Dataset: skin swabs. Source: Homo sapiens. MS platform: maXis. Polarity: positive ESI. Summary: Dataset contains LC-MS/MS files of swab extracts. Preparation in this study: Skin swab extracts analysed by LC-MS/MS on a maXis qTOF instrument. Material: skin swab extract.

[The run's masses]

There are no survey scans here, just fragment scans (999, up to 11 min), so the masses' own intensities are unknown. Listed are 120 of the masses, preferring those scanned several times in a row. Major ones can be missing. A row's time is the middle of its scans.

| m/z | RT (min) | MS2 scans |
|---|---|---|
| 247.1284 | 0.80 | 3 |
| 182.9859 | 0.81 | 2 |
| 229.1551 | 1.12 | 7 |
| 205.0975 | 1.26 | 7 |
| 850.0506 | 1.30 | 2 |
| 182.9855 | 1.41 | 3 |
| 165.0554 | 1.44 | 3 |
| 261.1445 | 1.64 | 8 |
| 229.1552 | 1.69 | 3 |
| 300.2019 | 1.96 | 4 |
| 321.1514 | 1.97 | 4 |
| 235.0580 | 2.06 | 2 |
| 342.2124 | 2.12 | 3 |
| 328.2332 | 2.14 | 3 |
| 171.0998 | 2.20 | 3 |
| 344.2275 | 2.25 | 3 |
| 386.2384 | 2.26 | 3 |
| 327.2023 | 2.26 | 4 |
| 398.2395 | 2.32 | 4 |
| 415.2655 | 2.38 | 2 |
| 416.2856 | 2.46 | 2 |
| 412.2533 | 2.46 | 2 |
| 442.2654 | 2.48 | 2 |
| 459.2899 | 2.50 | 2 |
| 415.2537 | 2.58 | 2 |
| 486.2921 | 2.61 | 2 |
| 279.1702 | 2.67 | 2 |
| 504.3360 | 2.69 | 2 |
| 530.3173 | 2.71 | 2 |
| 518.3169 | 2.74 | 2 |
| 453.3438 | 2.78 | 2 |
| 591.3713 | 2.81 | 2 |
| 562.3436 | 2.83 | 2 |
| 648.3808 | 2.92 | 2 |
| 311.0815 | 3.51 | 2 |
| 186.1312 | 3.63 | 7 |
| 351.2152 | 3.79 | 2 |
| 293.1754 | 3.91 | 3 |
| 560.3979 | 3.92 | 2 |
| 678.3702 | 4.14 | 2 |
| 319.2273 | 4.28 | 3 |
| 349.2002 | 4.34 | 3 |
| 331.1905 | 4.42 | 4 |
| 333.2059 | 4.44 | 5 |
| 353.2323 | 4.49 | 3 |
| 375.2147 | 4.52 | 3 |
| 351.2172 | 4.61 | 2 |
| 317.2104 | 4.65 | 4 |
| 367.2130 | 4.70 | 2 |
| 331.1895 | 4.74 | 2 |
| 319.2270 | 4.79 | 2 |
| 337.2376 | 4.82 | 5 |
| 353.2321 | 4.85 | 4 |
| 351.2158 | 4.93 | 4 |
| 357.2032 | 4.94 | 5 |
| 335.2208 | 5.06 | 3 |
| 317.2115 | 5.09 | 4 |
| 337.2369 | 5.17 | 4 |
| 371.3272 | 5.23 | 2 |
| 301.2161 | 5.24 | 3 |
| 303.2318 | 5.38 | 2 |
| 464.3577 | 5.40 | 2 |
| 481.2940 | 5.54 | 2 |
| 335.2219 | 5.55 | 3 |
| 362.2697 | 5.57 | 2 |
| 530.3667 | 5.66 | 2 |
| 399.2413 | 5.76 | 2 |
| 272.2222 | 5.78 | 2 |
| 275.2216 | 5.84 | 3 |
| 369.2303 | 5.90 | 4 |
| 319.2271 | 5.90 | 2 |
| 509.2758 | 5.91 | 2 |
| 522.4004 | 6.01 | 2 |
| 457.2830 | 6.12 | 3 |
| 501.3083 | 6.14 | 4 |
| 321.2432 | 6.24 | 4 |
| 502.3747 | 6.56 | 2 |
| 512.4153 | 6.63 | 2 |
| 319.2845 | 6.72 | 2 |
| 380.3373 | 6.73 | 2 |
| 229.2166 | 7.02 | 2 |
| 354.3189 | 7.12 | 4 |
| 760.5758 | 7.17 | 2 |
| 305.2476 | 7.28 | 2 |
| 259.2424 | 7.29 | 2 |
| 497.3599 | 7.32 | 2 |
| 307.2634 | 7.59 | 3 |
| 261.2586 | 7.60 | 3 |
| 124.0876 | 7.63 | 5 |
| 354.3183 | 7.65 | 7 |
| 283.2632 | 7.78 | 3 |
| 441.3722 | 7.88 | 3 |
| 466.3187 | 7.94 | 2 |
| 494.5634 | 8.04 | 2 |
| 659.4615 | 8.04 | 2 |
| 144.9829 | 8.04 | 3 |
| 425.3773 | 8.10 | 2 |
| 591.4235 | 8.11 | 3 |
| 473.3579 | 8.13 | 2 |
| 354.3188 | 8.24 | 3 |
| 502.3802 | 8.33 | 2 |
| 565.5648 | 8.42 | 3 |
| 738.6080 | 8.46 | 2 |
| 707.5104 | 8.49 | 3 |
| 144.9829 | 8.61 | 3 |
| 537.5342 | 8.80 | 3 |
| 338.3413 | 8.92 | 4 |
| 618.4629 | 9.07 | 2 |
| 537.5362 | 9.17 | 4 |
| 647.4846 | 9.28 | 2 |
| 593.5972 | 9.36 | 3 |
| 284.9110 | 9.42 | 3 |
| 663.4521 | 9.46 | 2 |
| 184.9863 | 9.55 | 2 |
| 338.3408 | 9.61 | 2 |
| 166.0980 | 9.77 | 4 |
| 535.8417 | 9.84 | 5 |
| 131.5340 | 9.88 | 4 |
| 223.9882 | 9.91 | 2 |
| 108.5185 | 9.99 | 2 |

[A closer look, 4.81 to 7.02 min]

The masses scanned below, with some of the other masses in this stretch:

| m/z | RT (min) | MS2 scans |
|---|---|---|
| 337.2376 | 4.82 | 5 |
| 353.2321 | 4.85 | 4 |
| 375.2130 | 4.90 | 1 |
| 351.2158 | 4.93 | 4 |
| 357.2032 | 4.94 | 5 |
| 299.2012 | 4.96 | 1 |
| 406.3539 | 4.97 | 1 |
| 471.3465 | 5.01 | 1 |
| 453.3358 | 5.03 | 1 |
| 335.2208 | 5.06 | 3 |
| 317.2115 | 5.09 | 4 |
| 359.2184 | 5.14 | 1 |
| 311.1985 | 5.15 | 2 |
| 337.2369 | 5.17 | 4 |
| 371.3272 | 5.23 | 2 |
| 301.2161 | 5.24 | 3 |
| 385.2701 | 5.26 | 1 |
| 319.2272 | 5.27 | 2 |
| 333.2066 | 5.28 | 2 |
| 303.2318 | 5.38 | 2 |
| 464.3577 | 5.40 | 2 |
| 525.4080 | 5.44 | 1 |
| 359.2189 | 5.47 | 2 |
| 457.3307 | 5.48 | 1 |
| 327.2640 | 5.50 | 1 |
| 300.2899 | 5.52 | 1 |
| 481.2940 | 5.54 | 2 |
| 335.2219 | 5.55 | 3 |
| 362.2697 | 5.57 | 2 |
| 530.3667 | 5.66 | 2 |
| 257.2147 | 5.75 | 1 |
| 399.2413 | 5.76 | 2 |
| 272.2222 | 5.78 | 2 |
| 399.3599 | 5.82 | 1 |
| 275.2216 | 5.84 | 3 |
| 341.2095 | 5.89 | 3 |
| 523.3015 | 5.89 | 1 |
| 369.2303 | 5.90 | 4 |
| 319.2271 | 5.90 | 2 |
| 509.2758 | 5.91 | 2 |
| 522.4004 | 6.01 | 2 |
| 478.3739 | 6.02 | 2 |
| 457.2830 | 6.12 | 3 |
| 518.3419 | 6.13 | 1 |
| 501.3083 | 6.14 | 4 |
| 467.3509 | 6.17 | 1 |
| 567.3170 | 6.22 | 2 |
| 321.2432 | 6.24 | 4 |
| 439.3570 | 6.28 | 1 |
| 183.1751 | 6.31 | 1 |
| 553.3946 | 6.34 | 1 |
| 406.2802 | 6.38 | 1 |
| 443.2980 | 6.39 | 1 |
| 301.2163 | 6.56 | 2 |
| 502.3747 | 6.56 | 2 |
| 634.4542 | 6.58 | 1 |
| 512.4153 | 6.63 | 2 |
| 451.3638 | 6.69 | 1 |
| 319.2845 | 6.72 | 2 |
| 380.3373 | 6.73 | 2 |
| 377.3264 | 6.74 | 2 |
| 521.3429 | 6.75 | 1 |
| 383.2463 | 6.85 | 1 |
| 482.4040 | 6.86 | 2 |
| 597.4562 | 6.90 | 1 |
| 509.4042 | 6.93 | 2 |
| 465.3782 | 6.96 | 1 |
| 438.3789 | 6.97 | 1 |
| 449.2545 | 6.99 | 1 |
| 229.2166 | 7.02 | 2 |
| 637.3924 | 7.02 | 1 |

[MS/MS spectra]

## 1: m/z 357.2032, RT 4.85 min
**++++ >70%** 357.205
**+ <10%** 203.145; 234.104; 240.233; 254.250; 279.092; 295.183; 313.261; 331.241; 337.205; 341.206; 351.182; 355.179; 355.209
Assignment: Best ion formula, uncertain: C20H30NaO4+. Another ion of the same compound would help confirm this.

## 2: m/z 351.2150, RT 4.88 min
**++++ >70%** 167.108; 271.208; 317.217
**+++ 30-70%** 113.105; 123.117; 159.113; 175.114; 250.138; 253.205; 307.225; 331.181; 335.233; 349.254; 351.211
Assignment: Precursor loses CO2 to 307.225. By mass alone: 113.105 C6H13N2+.

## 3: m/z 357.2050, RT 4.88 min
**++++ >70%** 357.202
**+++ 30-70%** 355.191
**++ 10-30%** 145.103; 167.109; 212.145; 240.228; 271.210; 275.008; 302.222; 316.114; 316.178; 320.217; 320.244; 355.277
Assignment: Best ion formula, uncertain: C20H30NaO4+. Another ion of the same compound would help confirm this.

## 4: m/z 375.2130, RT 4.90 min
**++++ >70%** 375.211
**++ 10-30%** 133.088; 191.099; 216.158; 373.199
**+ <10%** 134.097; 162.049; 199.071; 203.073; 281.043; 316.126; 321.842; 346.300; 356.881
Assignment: The ion is C20H32NaO5+. Another ion of the same compound would help confirm this.

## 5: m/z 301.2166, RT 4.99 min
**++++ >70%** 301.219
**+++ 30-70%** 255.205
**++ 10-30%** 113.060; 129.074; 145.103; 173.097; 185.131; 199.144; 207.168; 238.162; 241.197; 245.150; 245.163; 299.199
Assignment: Best ion formula, uncertain: C20H29O2+.

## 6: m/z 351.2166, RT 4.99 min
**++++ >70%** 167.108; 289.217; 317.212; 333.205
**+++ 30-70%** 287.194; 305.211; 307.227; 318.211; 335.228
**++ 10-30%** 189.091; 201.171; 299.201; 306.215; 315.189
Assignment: Likely formula C20H30O5 ([M+H]+, ion C20H31O5+).

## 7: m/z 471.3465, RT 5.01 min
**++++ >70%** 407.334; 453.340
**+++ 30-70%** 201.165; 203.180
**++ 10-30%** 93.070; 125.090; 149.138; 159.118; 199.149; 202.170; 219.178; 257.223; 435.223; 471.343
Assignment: The ion is C30H47O4+. Confidence 0.99.
Possible structures (probability):
- 14% euscaphic acid, CC1CCC2(C(=O)O)CCC3(C)C(=CCC4C5(C)CC(O)C(O)C(C)(C)C5CCC43C)C2C1(C)O as [M+H-H2O]+
- 9% bayogenin, CC1(C)CCC2(C(=O)O)CCC3(C)C(=CCC4C5(C)CC(O)C(O)C(C)(CO)C5CCC43C)C2C1 as [M+H-H2O]+
- 6% Sculponeatic acid, CC1(C)C=C(CO)C2(C)C1CCC1(C)C2CC=C2C3C(O)C(C)(C)CCC3(C(=O)O)CCC21C as [M+H]+
- 71% not listed
Fragment ions:
- 93.070: C7H9+
- 159.118: C12H15+
- 199.149: C15H19+
- 201.165: C15H21+
- 203.180: C15H23+
- 257.223: C19H29+
- 407.334: C29H43O+ (CH2O2 + H2O lost)
- 453.340: C30H45O3+ (H2O lost)
- 471.343: C30H47O4+ (precursor)

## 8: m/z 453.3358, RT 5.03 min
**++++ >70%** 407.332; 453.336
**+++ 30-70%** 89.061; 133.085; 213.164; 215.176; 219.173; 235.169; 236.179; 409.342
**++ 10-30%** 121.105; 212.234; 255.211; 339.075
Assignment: Best ion formula, uncertain: C30H45O3+. Confidence 0.87.
Fragment ions:
- 213.164: C16H21+
- 219.173: C15H23O+
- 235.169: C15H23O2+
- 255.211: C19H27+
- 407.332: C29H43O+ (CH2O2 lost)
- 409.342: C29H45O+ (CO2 lost)
- 453.336: C30H45O3+ (precursor)

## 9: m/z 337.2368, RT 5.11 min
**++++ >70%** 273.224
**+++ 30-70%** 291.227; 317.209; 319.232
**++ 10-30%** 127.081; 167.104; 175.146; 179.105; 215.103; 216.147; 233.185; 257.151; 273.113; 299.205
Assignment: Best ion formula, uncertain: C20H33O4+. Some main peaks are unassigned, so the spectrum may be mixed.

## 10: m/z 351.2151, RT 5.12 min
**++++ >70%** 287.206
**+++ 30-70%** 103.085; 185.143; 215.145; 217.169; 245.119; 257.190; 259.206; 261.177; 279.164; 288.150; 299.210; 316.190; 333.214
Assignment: Best ion formula, uncertain: C20H31O5+. Some main peaks are unassigned, so the spectrum may be mixed.

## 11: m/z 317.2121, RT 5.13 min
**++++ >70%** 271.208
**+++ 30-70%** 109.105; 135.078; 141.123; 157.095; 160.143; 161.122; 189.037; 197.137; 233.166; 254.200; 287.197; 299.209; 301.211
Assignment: Precursor loses CH2O2 to 271.208. By mass alone: 160.143 C7H18N3O+.

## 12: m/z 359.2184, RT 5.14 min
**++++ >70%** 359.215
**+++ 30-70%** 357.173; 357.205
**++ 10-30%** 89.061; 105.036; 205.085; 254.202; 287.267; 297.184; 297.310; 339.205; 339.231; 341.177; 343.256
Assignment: Best ion formula, uncertain: C20H32NaO4+. A better scan would help confirm this.

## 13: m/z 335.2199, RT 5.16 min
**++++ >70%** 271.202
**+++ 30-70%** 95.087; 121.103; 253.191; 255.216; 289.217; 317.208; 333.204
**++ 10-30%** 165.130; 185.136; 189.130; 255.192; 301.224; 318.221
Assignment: Likely formula C20H30O4 ([M+H]+, ion C20H31O4+).

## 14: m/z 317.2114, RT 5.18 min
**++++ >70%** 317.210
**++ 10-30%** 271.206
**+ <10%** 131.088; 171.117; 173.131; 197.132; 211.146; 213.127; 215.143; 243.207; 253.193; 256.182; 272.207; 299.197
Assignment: Comes out with scan 13, and the two masses fit one molecule, C20H30O4, as [M+H]+ there and [M+H-H2O]+ here. So this ion is probably C20H29O3+.
Possible structures for C20H28O3 [M+H]+ (probability):
- 25% 7-oxo-13-epi-pimara-8,15-dien-18-oic acid, C=CC1(C)CCC2=C(C1)C(=O)CC1C(C)(C(=O)O)CCCC21C
- 17% Gibberellin A12 aldehyde, C=C1CC23CC1CCC2C1(C)CCCC(C)(C(=O)O)C1C3C=O
- 7% C=CC1(C)CC2CCC3C(C)(C(=O)O)CCCC3(C)C2=CC1=O
- 4% Rosenonolactone, C=CC1(C)CCC2(C)C(C1)C(=O)CC1C3(C)CCCC12OC3=O
- 3% Aquilarabietic acid F, CC(C)C12CCC3C(=CC4OC(=O)C5(C)CCCC3(C)C45)C1O2
- 44% not listed
Fragment ions:
- 171.117: C13H15+
- 173.131: C13H17+
- 197.132: C15H17+
- 211.146: C16H19+
- 213.127: C15H17O+
- 215.143: C15H19O+
- 253.193: C19H25+ (CH2O2 + H2O lost)
- 271.206: C19H27O+ (CH2O2 lost)
- 299.197: C20H27O2+ (H2O lost)
- 317.210: C20H29O3+ (precursor)

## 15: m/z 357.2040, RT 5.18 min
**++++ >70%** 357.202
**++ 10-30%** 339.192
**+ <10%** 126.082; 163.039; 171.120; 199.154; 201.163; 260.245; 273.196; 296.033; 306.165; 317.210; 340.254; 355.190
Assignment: Best ion formula, uncertain: C20H30NaO4+. A better scan would help confirm this. Confidence 0.78.
Fragment ions:
- 163.039: C9H7O3+
- 339.192: C20H28NaO3+ (H2O lost)
- 357.202: C20H30NaO4+ (precursor)

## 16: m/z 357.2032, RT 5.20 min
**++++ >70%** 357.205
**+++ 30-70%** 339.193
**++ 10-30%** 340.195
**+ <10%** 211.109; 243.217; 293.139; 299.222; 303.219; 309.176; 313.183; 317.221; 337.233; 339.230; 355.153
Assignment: Best ion formula, uncertain: C20H30NaO4+.

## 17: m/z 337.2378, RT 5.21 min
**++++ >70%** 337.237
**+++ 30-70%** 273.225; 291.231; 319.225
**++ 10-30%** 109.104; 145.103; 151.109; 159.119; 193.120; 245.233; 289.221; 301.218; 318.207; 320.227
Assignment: Likely formula C20H32O4 ([M+H]+, ion C20H33O4+).

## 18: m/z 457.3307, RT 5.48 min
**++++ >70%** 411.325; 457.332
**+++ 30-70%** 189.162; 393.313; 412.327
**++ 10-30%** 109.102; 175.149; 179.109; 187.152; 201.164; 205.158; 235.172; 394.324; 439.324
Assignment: The ion is C29H45O4+. Confidence 0.97.
Fragment ions:
- 109.102: C8H13+
- 175.149: C13H19+
- 189.162: C14H21+
- 201.164: C15H21+
- 205.158: C14H21O+
- 393.313: C28H41O+ (CH2O2 + H2O lost)
- 411.325: C28H43O2+ (CH2O2 lost)
- 439.324: C29H43O3+ (H2O lost)
- 457.332: C29H45O4+ (precursor)

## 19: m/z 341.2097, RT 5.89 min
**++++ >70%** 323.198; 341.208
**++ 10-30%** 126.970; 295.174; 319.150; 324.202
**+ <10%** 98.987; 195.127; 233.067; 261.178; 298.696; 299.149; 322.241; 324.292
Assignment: The ion is C20H30NaO3+. Another ion of the same compound would help confirm this. Confidence 0.97.
Fragment ions:
- 323.198: C20H28NaO2+ (H2O lost)
- 341.208: C20H30NaO3+ (precursor)

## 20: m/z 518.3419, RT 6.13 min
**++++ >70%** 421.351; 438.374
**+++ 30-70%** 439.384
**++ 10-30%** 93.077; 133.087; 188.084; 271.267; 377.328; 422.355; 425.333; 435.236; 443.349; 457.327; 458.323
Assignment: Precursor loses C2H4O2 to 458.323, HPO3 to 438.374.

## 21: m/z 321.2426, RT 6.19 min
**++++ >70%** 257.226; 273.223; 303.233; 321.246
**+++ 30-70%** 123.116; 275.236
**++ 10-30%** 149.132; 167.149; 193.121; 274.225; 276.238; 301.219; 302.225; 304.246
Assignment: The ion is C20H33O3+. Confidence 1.00.
Fragment ions:
- 123.116: C9H15+
- 149.132: C11H17+
- 193.121: C12H17O2+
- 257.226: C19H29+ (CH2O2 + H2O lost)
- 273.223: C19H29O+ (CH4O2 lost)
- 275.236: C19H31O+ (CH2O2 lost)
- 303.233: C20H31O2+ (H2O lost)

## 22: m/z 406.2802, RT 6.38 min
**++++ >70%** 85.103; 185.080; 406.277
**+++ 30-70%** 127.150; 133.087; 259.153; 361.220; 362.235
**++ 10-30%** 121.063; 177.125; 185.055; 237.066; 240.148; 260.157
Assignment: Precursor loses C2H7N to 361.220. By mass alone: 127.150 C9H19+, 85.103 C6H13+.

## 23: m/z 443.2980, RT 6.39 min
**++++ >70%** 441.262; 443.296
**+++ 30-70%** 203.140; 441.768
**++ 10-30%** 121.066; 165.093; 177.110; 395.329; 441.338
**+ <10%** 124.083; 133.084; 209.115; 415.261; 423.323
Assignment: Best ion formula, uncertain: C24H43O7+. A better scan would help confirm this. Some main peaks are unassigned, so the spectrum may be mixed.

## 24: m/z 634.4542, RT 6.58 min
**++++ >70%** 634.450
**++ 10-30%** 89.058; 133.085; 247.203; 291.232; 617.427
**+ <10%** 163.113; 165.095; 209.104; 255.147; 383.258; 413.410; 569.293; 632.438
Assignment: The ion is C33H64NO10+. Confidence 0.93. Class: Phenol ethers.
Fragment ions:
- 89.058: C4H9O2+
- 133.085: C6H13O3+
- 163.113: C11H15O+
- 247.203: C17H27O+
- 291.232: C19H31O2+
- 413.410: C30H53+
- 617.427: C33H61O10+ (NH3 lost)
- 634.450: C33H64NO10+ (precursor)

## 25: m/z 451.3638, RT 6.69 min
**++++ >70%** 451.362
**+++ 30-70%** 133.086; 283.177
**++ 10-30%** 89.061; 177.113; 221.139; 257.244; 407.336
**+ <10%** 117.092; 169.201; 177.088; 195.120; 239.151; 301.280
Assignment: Likely formula C24H50O7 ([M+H]+, ion C24H51O7+). Confidence 0.94. Class: Organooxygen compounds.
Possible structures for C24H50O7 [M+H]+ (probability):
- 46% Hexaethylene glycol monododecyl ether, CCCCCCCCCCCCOCCOCCOCCOCCOCCOCCO
- 54% not listed
Fragment ions:
- 117.092: C6H13O2+
- 239.151: C10H23O6+
- 257.244: C16H33O2+
- 283.177: C12H27O7+
- 407.336: C22H47O6+ (C2H4O lost)
- 451.362: C24H51O7+ (precursor)

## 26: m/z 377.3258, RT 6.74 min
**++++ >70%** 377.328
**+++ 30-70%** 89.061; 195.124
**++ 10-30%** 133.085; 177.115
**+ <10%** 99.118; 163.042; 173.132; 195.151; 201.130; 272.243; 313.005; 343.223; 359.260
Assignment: Best ion formula, uncertain: C21H45O5+. Confidence 0.63.
Possible structures for C21H44O5 [M+H]+ (probability):
- 38% 2-[2-[2-(2-tridecoxyethoxy)ethoxy]ethoxy]ethanol, CCCCCCCCCCCCCOCCOCCOCCOCCO
- 3% 2-[2-[2-[2-(11-methyldodecoxy)ethoxy]ethoxy]ethoxy]ethanol, CC(C)CCCCCCCCCCOCCOCCOCCOCCO
- 59% not listed
Fragment ions:
- 99.118: C7H15+
- 173.132: C13H17+
- 195.124: C8H19O5+
- 377.328: C21H45O5+ (precursor)

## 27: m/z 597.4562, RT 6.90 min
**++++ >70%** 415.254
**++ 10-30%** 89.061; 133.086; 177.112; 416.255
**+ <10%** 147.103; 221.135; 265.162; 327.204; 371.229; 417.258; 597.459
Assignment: Likely formula C31H64O10 ([M+H]+, ion C31H65O10+). Confidence 0.92. Class: Organooxygen compounds.
Possible structures for C31H64O10 [M+H]+ (probability):
- 7% CCCCCCCCCCCC(C)OCCOCCOCCOCCOCCOCCOCCOCCOCCO (in silico)
- 6% CCCCCCCCCCCCCOCCOCCOCCOCCOCCOCCOCCOCCOCCO
- 4% CCCCCCCC(CCCCC)OCCOCCOCCOCCOCCOCCOCCOCCOCCO
- 83% not listed
Fragment ions:
- 89.061: C4H9O2+
- 133.086: C6H13O3+
- 147.103: C7H15O3+
- 177.112: C8H17O4+
- 265.162: C12H25O6+
- 327.204: C14H31O8+
- 371.229: C16H35O9+
- 415.254: C18H39O10+
- 597.459: C31H65O10+ (precursor)

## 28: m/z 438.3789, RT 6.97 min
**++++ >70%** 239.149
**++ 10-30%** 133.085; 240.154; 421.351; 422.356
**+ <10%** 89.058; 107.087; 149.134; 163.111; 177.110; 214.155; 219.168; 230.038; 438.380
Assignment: The ion is C23H52NO6+. Another ion of the same compound would help confirm this. Confidence 0.94.
Fragment ions:
- 107.087: C8H11+
- 149.134: C11H17+
- 163.111: C11H15O+
- 239.149: C10H23O6+
- 421.351: C23H49O6+ (NH3 lost)
- 438.380: C23H52NO6+ (precursor)

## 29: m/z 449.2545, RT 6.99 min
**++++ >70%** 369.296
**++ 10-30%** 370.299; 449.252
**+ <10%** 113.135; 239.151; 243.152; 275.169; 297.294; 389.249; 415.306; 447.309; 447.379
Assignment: Best ion formula, uncertain: C20H42NaO7S+. Confidence 0.58.
Possible structures for C20H42O7S [M+Na]+ (probability):
- 38% 2-[2-(2-tetradecoxyethoxy)ethoxy]ethyl hydrogen sulfate, CCCCCCCCCCCCCCOCCOCCOCCOS(=O)(=O)O
- 62% not listed
Fragment ions:
- 239.151: C10H23O6+
- 275.169: C14H27O3S+
- 369.296: C20H42NaO4+ (SO3 lost)
- 389.249: C18H38NaO7+ (C2H4S lost)
- 449.252: C20H42NaO7S+ (precursor)

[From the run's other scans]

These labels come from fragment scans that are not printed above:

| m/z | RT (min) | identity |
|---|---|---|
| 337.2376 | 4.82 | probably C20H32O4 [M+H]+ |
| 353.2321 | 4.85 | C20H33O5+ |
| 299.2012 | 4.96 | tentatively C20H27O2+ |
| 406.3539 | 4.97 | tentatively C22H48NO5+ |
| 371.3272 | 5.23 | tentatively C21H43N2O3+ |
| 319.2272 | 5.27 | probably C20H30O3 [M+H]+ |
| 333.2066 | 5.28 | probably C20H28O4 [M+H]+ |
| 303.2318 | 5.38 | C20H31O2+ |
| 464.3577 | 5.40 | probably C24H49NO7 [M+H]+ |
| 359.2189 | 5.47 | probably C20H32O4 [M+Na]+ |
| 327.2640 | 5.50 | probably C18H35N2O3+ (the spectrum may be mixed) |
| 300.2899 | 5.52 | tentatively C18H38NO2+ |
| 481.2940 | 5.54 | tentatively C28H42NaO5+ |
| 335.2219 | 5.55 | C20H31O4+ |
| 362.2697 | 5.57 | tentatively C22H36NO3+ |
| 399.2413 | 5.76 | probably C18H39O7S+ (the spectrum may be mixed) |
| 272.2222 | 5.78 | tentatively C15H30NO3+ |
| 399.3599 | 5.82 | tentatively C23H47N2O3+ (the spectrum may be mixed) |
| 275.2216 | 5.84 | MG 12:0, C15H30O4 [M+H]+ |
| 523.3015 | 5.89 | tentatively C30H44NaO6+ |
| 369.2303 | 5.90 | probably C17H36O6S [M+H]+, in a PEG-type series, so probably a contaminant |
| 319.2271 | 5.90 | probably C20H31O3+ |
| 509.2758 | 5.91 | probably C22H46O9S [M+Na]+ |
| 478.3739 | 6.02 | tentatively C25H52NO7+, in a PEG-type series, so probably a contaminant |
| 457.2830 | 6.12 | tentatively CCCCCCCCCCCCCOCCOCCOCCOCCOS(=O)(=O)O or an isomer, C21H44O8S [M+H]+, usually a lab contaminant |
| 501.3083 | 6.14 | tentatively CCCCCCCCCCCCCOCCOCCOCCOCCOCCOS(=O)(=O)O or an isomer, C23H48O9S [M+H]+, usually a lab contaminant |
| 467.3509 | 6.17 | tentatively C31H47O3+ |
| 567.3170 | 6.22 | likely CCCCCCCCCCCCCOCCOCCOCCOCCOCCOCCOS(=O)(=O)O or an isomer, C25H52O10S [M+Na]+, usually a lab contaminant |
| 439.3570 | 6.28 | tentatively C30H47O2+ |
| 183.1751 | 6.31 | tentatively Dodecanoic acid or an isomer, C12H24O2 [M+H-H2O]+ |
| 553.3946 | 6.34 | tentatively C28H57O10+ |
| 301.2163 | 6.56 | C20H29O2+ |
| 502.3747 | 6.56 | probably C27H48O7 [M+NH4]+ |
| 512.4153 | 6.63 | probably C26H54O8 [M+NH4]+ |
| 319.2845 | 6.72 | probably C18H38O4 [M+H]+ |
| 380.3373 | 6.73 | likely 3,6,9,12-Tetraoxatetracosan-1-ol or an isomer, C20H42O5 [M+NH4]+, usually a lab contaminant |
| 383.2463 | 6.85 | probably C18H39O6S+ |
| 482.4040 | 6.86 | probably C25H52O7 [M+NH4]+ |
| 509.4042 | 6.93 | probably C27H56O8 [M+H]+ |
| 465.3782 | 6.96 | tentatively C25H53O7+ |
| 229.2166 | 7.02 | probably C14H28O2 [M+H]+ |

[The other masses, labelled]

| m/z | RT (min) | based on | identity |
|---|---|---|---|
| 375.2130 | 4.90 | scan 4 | probably C20H32NaO5+ |
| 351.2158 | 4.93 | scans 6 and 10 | probably C20H30O5 [M+H]+ |
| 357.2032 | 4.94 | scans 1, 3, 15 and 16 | tentatively C20H30NaO4+ |
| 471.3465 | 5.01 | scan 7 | C30H47O4+ |
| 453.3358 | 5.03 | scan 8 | tentatively C30H45O3+ |
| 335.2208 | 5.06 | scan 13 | probably C20H30O4 [M+H]+ |
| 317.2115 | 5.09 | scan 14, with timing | probably [M+H-H2O]+ of the molecule that gives 335.2208 (C20H30O4) |
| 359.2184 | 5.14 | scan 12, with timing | probably [M+Na]+ of the molecule that gives 337.2369 (C20H32O4) |
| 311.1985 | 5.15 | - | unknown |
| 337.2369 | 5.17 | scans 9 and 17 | probably C20H32O4 [M+H]+ |
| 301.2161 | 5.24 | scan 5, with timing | probably [M+H-2H2O]+ of the molecule that gives 337.2369 (C20H32O4) |
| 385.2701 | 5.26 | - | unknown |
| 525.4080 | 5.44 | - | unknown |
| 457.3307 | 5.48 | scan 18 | C29H45O4+ |
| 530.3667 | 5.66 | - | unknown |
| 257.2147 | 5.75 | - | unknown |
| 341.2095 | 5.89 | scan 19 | probably C20H30NaO3+ |
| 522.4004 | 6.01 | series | probably an ethoxylated polymer, in a series 44.026 Da apart in neutral mass |
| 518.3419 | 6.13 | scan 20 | unknown |
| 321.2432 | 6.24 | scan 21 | C20H33O3+ |
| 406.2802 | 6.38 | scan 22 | unknown |
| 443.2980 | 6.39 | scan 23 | tentatively C24H43O7+ (the spectrum may be mixed) |
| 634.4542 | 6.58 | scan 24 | C33H64NO10+ |
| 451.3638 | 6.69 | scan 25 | probably C24H50O7 [M+H]+ |
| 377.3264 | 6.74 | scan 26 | tentatively C21H45O5+ |
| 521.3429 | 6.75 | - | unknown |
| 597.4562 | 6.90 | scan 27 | probably C31H64O10 [M+H]+ |
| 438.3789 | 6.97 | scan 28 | probably C23H52NO6+ |
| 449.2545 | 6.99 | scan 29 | tentatively C20H42NaO7S+ |
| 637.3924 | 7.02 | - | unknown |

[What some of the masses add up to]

- At 5.06 min, 2 masses probably come from one molecule, C20H30O4: 335.2208 [M+H]+ and 317.2115 [M+H-H2O]+.
- At 5.17 min, 3 masses probably come from one molecule, C20H32O4: 337.2369 [M+H]+, 359.2184 [M+Na]+ and 301.2161 [M+H-2H2O]+.